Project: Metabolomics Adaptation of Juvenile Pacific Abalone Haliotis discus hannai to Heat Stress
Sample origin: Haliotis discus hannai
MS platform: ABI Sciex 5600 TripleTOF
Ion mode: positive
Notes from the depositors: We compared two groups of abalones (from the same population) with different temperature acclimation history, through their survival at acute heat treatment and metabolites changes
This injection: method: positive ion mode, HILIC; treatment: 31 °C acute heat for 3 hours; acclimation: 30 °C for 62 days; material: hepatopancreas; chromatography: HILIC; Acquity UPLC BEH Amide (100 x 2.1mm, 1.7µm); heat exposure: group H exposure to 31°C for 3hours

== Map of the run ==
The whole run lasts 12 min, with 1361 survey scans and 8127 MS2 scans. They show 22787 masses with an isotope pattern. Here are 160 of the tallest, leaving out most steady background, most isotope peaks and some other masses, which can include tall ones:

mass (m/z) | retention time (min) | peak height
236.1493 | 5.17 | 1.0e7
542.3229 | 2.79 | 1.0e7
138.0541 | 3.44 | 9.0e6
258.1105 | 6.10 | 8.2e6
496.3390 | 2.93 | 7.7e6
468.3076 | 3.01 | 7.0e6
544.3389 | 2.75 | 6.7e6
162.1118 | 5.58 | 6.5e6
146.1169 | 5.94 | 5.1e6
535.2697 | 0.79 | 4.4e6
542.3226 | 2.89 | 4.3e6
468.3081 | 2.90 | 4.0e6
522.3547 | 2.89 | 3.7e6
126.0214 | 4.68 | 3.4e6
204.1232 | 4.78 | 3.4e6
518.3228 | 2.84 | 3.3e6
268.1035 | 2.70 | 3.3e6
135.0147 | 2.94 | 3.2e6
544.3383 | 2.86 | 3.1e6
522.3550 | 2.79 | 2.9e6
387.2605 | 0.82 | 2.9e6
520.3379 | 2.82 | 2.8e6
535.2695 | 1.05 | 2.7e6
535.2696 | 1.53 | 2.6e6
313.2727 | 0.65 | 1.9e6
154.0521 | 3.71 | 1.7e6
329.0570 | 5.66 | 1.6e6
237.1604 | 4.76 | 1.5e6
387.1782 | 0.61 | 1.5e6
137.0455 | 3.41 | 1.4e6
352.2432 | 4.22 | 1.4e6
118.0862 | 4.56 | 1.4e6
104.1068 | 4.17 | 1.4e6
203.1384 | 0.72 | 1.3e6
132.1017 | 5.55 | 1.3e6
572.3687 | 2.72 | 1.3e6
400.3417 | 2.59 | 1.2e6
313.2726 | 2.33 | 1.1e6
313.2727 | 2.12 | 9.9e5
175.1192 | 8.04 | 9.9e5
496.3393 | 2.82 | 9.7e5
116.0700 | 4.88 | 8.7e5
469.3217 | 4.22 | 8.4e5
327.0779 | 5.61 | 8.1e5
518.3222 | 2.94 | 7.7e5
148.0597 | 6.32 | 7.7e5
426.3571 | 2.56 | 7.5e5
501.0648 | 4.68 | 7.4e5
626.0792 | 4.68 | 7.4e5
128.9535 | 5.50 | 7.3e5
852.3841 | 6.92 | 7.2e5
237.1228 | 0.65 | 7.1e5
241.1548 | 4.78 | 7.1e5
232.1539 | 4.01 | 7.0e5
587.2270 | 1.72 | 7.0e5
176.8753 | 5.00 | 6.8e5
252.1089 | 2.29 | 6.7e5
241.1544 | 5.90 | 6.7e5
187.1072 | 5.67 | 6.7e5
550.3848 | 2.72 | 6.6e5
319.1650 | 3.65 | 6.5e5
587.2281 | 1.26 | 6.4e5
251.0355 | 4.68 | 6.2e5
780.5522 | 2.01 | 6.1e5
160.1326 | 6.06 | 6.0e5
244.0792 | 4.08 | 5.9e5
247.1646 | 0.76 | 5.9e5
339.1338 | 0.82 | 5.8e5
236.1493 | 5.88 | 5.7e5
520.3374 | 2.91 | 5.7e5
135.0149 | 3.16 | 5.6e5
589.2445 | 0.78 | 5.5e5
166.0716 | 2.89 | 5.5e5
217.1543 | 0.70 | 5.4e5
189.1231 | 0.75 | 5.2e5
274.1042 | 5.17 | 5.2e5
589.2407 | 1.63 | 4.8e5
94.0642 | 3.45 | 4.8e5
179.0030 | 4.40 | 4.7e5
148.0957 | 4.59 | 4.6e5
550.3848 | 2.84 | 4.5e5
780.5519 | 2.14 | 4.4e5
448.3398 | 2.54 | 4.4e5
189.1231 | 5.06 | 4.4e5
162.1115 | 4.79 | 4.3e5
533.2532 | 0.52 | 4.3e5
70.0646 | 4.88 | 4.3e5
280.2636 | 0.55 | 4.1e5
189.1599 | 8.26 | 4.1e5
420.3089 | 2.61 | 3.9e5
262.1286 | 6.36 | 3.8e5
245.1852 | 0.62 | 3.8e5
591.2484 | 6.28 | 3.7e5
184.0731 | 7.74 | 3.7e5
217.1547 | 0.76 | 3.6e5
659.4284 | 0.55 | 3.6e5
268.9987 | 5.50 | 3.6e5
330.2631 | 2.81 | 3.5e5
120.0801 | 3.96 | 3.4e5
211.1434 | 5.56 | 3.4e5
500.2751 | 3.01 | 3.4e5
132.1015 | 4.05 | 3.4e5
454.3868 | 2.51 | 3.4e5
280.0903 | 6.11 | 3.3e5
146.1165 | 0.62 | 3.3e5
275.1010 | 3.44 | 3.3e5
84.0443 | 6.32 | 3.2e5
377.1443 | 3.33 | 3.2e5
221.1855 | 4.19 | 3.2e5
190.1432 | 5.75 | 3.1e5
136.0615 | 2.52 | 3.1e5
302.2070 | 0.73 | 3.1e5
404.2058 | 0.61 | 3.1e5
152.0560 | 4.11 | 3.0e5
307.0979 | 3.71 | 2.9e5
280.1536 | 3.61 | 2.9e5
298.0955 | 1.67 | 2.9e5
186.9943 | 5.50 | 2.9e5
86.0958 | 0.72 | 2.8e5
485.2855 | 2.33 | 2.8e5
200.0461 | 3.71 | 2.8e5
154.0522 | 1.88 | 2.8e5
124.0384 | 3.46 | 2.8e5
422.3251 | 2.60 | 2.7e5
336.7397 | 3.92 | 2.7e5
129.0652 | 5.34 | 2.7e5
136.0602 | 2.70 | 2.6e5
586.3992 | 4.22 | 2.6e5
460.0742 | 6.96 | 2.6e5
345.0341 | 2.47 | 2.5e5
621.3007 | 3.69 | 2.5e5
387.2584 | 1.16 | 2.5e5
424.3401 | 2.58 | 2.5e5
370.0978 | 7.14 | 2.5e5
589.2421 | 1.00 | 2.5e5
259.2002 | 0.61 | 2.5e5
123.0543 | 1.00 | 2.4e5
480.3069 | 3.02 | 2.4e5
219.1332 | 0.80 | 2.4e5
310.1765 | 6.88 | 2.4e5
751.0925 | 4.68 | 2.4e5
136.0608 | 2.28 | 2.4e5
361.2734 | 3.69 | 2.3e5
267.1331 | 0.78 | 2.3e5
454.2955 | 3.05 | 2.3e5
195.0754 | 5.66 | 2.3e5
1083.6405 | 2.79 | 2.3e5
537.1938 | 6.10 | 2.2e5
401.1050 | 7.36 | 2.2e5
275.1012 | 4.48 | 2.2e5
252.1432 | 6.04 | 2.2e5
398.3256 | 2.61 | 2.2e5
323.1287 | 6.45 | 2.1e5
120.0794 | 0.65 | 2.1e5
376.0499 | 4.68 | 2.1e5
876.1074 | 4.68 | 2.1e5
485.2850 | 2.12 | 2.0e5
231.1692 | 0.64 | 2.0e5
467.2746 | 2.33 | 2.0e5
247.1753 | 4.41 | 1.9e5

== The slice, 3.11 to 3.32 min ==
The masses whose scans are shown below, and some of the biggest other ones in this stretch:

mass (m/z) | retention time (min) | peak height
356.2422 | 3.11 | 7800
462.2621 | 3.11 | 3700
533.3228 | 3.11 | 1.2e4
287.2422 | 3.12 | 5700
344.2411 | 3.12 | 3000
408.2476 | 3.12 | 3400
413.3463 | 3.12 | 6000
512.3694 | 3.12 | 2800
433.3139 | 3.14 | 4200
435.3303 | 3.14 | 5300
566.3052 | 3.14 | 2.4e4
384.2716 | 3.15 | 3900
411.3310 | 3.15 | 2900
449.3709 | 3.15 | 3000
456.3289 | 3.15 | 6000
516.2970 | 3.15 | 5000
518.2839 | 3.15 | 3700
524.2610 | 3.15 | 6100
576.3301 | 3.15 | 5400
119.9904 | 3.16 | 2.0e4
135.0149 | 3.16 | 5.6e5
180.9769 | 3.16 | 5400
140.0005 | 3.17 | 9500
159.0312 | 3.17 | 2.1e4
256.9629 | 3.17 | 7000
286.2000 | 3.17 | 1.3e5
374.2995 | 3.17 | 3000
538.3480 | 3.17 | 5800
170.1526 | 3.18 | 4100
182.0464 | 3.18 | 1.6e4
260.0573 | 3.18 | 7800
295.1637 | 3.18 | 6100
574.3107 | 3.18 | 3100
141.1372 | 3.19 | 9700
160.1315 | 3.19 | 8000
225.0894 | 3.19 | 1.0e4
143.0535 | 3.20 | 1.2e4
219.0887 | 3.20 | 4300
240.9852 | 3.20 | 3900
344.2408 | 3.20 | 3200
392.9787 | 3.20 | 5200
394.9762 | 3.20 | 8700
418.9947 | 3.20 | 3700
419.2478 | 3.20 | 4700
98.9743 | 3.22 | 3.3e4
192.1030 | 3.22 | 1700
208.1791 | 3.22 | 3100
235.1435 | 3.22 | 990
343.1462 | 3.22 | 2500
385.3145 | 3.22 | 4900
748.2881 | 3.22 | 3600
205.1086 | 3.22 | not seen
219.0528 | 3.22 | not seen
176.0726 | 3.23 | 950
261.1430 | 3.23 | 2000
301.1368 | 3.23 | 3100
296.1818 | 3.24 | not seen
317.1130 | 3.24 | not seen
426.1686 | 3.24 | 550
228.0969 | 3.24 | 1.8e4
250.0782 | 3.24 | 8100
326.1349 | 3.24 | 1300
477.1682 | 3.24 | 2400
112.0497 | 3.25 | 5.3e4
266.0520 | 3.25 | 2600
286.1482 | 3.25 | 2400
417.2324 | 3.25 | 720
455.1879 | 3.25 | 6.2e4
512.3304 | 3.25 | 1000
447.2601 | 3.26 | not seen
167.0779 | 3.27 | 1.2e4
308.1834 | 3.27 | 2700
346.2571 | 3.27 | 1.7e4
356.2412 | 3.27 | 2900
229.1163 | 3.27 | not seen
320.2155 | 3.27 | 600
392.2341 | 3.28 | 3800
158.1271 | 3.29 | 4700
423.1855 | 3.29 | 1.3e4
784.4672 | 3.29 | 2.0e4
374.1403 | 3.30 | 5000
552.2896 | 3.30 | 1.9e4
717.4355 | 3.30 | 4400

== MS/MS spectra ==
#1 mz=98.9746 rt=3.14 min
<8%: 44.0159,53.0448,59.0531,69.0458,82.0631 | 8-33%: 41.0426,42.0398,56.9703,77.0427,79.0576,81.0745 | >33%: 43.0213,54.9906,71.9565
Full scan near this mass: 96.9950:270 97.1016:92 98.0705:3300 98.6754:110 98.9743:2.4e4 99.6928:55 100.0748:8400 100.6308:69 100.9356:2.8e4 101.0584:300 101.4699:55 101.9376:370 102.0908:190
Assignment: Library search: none. Formula: undetermined.

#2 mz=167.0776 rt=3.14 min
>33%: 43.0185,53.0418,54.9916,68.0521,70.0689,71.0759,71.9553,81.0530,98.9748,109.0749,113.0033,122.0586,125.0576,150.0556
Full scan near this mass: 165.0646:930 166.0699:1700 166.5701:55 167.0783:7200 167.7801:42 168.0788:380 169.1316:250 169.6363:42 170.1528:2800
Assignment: Composition C6H12N2NaO2+; not identified further. Another ion of the same compound would help confirm this. Some main peaks are unassigned, so the spectrum may be mixed.

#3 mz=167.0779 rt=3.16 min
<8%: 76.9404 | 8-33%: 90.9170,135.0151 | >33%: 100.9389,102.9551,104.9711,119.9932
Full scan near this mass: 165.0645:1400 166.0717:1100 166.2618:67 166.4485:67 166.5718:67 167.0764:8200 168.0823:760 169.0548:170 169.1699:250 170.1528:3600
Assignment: Composition C6H12N2NaO2+; not identified further. Another ion of the same compound would help confirm this. Some main peaks are unassigned, so the spectrum may be mixed.

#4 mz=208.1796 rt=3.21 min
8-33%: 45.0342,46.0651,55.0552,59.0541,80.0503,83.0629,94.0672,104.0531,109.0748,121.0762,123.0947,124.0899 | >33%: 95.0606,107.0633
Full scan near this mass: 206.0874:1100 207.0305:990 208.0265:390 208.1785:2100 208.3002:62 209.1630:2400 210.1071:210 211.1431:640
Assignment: Tentative composition C12H22N3+.

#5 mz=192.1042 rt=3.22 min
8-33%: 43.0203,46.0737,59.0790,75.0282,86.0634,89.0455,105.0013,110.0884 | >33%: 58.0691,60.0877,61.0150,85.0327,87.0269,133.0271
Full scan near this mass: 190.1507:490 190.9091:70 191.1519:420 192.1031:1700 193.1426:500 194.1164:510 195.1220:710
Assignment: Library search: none. Formula: undetermined.

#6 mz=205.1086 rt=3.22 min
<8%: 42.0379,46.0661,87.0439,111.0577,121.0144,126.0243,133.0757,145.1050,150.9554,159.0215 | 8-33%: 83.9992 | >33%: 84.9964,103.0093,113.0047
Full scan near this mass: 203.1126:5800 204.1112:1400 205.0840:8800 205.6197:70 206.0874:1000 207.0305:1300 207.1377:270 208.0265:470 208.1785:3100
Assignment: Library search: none. Formula: undetermined. Low-mass fragments fit 111.0577 C5H7N2O+, 87.0439 C4H7O2+, 46.0661 C2H8N+.

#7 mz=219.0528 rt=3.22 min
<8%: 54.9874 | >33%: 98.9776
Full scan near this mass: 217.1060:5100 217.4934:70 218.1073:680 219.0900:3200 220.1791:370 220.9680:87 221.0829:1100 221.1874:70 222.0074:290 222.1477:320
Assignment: Likely metal adduct ion.

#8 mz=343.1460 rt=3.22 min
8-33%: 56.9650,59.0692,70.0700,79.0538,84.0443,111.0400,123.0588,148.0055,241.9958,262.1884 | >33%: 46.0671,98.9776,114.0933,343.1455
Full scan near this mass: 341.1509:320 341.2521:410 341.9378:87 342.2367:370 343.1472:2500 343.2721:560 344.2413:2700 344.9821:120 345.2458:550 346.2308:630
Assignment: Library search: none. Formula: undetermined. Low-mass fragments fit 114.0933 C6H12NO+, 46.0671 C2H8N+.

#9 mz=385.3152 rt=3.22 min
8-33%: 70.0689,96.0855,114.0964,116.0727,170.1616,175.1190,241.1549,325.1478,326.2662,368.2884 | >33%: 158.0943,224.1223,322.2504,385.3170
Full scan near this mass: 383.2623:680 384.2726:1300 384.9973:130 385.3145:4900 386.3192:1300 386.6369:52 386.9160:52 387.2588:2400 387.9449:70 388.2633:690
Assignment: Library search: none. Formula candidates: C20H41N4O3+, score 0.55. The first would be C20H40N4O3 as [M+H]+. If C20H41N4O3+: assigned product ions: 322.2504 C18H32N3O2+, 241.1549 C12H21N2O3+, 175.1190 C6H15N4O2+, 158.0943 C6H12N3O2+, 116.0727 C5H10NO2+.

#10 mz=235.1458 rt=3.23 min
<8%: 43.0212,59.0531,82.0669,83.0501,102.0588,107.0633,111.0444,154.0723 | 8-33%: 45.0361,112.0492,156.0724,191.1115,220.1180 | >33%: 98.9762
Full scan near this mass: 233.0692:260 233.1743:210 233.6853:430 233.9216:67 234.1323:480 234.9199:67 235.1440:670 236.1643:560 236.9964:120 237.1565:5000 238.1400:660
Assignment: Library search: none. Formula: undetermined. Low-mass fragments fit 82.0669 C5H8N+.

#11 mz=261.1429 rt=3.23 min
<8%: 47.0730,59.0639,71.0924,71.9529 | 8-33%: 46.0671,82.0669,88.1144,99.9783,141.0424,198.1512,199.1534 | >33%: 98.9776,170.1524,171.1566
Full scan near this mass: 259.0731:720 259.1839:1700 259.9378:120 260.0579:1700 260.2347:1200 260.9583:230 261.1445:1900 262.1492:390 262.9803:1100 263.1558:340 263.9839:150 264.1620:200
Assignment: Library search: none. Formula: undetermined. Low-mass fragments fit 82.0669 C5H8N+, 46.0671 C2H8N+.

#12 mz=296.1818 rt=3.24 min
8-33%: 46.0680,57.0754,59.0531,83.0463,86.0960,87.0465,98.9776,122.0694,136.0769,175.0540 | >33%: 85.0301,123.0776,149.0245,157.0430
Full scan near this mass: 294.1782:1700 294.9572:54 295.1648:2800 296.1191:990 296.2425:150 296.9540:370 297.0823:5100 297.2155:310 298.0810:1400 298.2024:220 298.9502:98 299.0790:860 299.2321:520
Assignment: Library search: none. Formula: undetermined. Low-mass fragments fit 86.0960 C5H12N+, 85.0301 C4H5O2+. Possible markers: 86.0960 (leucine or isoleucine immonium).

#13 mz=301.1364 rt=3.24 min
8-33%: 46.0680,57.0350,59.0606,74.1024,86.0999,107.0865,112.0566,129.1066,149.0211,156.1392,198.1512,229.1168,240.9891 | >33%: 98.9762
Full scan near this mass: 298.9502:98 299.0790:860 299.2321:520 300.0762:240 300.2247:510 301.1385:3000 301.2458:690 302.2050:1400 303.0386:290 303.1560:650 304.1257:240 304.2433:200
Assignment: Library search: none. Formula: undetermined. Low-mass fragments fit 107.0865 C8H11+, 59.0606 C2H7N2+, 57.0350 C3H5O+.

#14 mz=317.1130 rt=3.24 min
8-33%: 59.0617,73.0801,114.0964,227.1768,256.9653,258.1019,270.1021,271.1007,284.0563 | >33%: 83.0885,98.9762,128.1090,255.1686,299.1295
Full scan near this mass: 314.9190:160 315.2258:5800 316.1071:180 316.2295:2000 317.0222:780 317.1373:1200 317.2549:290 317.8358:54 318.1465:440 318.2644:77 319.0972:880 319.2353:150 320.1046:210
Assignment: Tentative composition C11H22N2NaO5S+. Another ion of the same compound would help confirm this. Some main peaks are unassigned, so the spectrum may be mixed.

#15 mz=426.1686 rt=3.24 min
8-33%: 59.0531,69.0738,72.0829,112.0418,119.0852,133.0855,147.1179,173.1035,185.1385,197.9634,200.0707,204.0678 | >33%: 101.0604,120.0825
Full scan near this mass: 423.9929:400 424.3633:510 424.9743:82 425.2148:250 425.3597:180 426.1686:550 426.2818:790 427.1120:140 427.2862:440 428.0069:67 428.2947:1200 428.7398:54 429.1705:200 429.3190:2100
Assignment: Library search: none. Formula: undetermined. Low-mass fragments fit 120.0825 C8H10N+, 112.0418 C5H6NO2+, 72.0829 C4H10N+. Possible markers: 120.0825 (phenylalanine immonium). The spectrum may be mixed.

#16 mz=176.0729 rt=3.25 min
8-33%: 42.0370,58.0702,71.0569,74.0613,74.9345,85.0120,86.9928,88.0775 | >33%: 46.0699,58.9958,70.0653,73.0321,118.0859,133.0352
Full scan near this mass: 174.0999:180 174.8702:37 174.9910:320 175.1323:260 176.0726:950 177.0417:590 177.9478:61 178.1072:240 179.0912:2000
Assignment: Tentative composition C7H14NO2S+. The call may need more than this one scan. Some main peaks are unassigned, so the spectrum may be mixed.

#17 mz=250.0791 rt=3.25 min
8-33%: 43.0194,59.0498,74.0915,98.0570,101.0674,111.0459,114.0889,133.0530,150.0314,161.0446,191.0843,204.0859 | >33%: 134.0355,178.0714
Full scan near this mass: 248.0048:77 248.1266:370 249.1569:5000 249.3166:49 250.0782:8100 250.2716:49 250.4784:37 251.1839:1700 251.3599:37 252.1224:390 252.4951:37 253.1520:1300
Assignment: Tentatively Deoxycytidine, N=c1ccn(C2CC(O)C(CO)O2)c(O)n1 or a related isomer (C9H13N3O4, [M+Na]+). Another ion of the same compound would help confirm this.
Peak formulas, by exact mass:
m/z 43.0194 C2H3O+
m/z 59.0498 C3H7O+
m/z 98.0570 C3H9NNaO+
m/z 111.0459 C6H7O2+
m/z 134.0355 C6H4N3O+
m/z 150.0314 C6H4N3O2+

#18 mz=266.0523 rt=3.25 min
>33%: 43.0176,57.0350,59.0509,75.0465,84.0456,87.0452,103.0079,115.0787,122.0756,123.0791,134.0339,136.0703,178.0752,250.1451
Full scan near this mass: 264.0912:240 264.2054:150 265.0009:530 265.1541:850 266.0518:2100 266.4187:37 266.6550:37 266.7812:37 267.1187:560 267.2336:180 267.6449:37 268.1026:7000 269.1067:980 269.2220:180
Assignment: Elutes with scan 17, and the two masses fit one molecule, C9H13N3O4, as [M+Na]+ there and [M+K]+ here. The ion is then C9H13KN3O4+.

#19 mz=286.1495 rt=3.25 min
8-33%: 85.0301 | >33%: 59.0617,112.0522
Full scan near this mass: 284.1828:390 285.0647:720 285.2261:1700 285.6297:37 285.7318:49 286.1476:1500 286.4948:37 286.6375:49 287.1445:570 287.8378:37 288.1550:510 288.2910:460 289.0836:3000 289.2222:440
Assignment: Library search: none. Formula candidates: C11H20N5O4+, score 0.41. Low-mass fragments fit 85.0301 C4H5O2+, 59.0617 C2H7N2+.

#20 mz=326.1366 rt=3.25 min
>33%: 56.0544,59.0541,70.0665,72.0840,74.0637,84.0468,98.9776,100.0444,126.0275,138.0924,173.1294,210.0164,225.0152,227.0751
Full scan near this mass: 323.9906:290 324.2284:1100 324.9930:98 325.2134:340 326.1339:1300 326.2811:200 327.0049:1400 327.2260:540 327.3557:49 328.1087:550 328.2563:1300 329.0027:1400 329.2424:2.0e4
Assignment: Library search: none. Formula: undetermined. Low-mass fragments fit 70.0665 C4H8N+. Possible markers: 70.0665 (proline immonium).

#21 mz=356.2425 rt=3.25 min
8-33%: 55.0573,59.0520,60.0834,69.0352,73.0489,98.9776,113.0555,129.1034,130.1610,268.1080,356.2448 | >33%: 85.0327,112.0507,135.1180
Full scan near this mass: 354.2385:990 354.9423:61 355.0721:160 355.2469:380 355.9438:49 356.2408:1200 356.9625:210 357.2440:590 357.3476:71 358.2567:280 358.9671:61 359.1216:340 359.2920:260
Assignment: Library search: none. Formula: undetermined. Low-mass fragments fit 135.1180 C10H15+, 130.1610 C8H20N+, 69.0352 C4H5O+.

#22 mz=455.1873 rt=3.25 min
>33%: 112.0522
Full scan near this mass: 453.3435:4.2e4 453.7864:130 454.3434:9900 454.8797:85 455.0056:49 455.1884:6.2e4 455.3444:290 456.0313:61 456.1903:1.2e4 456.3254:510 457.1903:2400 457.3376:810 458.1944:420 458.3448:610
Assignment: Composition C18H27N6O8+; not identified further. Likely class: Pyrimidine nucleosides.
Peak formulas, by exact mass:
m/z 112.0522 C4H6N3O+

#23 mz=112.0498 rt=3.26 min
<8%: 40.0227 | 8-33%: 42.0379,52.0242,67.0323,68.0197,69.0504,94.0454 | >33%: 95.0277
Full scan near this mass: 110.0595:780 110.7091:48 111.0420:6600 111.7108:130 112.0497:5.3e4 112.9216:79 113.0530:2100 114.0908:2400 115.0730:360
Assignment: Tentative composition C4H6N3O+. May be an in-source fragment. Some main peaks are unassigned, so the spectrum may be mixed.

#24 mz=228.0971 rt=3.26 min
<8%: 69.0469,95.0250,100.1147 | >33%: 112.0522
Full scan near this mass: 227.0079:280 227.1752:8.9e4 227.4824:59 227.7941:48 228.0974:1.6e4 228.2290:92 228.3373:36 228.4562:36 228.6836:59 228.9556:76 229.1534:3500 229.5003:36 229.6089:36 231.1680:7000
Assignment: Elutes with scan 17, and together they fit one molecule, C9H13N3O4, as [M+Na]+ there and [M+H]+ here. Tentatively Deoxycytidine, N=c1ccn(C2CC(O)C(CO)O2)c(O)n1 (C9H13N3O4, [M+H]+).
Chance of each structure for C9H13N3O4 [M+H]+:
Deoxycytidine, N=c1ccn(C2CC(O)C(CO)O2)c(O)n1 51%
CC1OC(n2ccc(N)nc2=O)C(O)C1O 3%
not listed 46%
Peak formulas, by exact mass:
m/z 95.0250 C4H3N2O+
m/z 112.0522 C4H6N3O+

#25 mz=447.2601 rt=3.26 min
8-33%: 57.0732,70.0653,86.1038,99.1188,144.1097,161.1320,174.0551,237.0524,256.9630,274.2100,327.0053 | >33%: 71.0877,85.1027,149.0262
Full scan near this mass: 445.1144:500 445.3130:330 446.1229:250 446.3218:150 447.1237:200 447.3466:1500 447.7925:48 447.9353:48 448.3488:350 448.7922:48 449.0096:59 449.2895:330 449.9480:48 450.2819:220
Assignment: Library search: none. Formula: undetermined. Low-mass fragments fit 99.1188 C7H15+, 85.1027 C6H13+, 71.0877 C5H11+, 70.0653 C4H8N+.

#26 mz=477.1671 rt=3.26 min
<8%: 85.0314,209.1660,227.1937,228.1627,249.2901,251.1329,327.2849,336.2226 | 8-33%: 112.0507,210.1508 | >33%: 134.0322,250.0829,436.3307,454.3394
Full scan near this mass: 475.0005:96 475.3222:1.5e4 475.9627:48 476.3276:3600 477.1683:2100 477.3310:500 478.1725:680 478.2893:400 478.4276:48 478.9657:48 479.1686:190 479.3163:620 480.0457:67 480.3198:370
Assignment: Comes out with scan 17, and the two masses fit one molecule, C9H13N3O4, as [M+Na]+ there and [2M+Na]+ here. Tentatively Deoxycytidine, N=c1ccn(C2CC(O)C(CO)O2)c(O)n1 or a related isomer (C9H13N3O4, [2M+Na]+). Another ion of the same compound would help confirm this.
Peak formulas, by exact mass:
m/z 112.0507 C4H6N3O+
m/z 210.1508 C12H20NO2+
m/z 228.1627 C12H22NO3+

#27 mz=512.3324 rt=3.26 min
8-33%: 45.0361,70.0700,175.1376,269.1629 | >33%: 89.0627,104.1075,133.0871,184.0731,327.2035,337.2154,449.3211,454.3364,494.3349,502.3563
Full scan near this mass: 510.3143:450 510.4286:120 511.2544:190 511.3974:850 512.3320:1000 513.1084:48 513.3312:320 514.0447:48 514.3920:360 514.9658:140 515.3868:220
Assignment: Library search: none. Formula: undetermined. Low-mass fragments fit 104.1075 C5H14NO+. Possible markers: 104.1075 (choline).

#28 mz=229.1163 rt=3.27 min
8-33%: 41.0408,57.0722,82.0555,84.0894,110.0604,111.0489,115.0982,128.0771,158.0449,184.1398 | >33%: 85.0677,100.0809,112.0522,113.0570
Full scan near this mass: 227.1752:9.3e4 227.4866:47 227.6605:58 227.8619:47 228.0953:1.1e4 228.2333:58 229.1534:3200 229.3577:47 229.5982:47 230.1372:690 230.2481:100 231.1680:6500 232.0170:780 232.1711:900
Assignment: Tentative composition C10H17N2O4+. Another ion of the same compound would help confirm this.

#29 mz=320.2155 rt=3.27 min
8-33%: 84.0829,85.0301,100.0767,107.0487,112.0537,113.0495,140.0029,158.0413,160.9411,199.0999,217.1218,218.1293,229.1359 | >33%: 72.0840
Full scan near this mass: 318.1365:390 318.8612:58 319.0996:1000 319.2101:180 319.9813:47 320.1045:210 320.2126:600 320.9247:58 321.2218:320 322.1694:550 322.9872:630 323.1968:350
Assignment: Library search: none. Formula: undetermined. Low-mass fragments fit 85.0301 C4H5O2+, 84.0829 C5H10N+. Possible markers: 84.0829 (lysine or pipecolate immonium).

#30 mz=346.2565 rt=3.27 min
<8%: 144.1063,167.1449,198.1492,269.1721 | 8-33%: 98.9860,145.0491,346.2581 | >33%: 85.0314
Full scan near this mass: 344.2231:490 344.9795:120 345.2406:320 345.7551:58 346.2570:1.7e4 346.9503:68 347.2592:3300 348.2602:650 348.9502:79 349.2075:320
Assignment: Tentative composition C18H36NO5+. The call may need more than this one scan. Some main peaks are unassigned, so the spectrum may be mixed.

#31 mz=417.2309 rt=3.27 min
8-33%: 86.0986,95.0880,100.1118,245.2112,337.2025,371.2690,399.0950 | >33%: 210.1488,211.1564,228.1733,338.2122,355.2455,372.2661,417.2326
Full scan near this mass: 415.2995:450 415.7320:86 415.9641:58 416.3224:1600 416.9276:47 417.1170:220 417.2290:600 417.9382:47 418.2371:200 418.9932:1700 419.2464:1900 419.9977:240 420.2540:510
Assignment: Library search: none. Formula: undetermined. Low-mass fragments fit 100.1118 C6H14N+, 86.0986 C5H12N+.

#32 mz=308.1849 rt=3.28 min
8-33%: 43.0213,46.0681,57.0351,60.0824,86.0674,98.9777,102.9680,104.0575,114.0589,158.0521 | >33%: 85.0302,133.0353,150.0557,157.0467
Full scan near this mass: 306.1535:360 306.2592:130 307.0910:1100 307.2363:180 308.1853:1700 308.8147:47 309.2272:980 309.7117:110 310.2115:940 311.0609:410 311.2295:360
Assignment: Tentative composition C17H26NO4+. Some main peaks are unassigned, so the spectrum may be mixed.

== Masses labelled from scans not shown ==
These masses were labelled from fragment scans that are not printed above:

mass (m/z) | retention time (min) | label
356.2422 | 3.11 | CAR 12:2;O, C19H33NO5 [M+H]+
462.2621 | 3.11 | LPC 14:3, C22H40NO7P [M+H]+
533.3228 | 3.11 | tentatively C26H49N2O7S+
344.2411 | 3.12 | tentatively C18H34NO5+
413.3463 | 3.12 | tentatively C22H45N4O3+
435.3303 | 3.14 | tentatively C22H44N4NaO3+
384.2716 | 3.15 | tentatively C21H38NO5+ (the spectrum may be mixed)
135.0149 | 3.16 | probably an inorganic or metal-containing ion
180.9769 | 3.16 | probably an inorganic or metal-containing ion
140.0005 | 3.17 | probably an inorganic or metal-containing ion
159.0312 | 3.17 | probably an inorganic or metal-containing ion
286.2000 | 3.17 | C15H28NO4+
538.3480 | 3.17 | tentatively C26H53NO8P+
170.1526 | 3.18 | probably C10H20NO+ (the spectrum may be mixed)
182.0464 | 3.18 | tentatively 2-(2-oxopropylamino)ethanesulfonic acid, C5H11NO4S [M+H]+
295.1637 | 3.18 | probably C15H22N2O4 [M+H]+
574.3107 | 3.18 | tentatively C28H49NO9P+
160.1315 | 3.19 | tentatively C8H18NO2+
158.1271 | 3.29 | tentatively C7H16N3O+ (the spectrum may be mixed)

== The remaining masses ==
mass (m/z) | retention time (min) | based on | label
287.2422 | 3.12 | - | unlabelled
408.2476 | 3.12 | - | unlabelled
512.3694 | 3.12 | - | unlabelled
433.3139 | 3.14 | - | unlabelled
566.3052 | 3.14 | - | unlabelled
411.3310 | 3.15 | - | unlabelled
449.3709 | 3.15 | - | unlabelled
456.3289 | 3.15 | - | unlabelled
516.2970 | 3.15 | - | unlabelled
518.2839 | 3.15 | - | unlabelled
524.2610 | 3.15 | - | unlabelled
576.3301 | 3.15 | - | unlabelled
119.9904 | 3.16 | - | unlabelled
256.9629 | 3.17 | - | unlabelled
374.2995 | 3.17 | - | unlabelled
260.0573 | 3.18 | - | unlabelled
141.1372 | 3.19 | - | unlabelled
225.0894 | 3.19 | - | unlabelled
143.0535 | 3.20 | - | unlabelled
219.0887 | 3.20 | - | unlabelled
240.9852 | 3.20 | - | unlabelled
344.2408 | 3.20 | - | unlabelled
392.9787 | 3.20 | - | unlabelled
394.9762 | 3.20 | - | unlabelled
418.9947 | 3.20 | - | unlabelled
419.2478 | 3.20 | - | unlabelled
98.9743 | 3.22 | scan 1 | unlabelled
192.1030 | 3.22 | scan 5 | unlabelled
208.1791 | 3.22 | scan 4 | tentatively C12H22N3+
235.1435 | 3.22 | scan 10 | unlabelled
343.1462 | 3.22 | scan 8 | unlabelled
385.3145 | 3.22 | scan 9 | unlabelled
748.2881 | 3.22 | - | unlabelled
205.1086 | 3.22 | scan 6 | unlabelled
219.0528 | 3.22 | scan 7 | probably a metal adduct ion (not in the survey scan, so doubtful)
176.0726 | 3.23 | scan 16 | tentatively C7H14NO2S+ (the spectrum may be mixed)
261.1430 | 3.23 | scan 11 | unlabelled
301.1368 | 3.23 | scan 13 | unlabelled
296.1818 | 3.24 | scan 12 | unlabelled
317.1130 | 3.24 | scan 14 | tentatively C11H22N2NaO5S+ (the spectrum may be mixed) (not in the survey scan, so doubtful)
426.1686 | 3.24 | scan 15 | unlabelled
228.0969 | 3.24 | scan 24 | tentatively Deoxycytidine, C9H13N3O4 [M+H]+
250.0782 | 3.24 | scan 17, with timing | probably [M+Na]+ of the molecule that gives 228.0969 (tentatively Deoxycytidine)
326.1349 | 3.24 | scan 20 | unlabelled
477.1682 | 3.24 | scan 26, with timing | probably [2M+Na]+ of the molecule that gives 228.0969 (tentatively Deoxycytidine)
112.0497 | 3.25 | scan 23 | tentatively C4H6N3O+ (the spectrum may be mixed)
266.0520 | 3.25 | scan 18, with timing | probably [M+K]+ of the molecule that gives 228.0969 (tentatively Deoxycytidine)
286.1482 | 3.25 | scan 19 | unlabelled
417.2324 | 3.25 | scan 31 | unlabelled
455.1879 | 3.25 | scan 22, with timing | probably [2M+H]+ of the molecule that gives 228.0969 (tentatively Deoxycytidine)
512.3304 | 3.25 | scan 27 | unlabelled
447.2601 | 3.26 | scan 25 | unlabelled
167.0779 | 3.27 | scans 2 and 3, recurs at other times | probably C6H12N2NaO2+ (the spectrum may be mixed) (perhaps background, or a peak's tail)
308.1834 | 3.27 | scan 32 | tentatively C17H26NO4+ (the spectrum may be mixed)
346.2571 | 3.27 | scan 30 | tentatively C18H36NO5+ (the spectrum may be mixed)
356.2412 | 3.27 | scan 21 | unlabelled
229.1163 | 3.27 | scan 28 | tentatively C10H17N2O4+ (not in the survey scan, so doubtful)
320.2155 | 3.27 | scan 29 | unlabelled
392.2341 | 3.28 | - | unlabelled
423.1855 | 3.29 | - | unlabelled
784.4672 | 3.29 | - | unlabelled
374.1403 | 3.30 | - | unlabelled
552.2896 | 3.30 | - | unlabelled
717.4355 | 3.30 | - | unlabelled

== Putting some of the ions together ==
- At 3.24 min, 5 masses probably come from one molecule, tentatively Deoxycytidine (C9H13N3O4): 228.0969 [M+H]+, 250.0782 [M+Na]+, 266.0520 [M+K]+, 455.1879 [2M+H]+ and 477.1682 [2M+Na]+.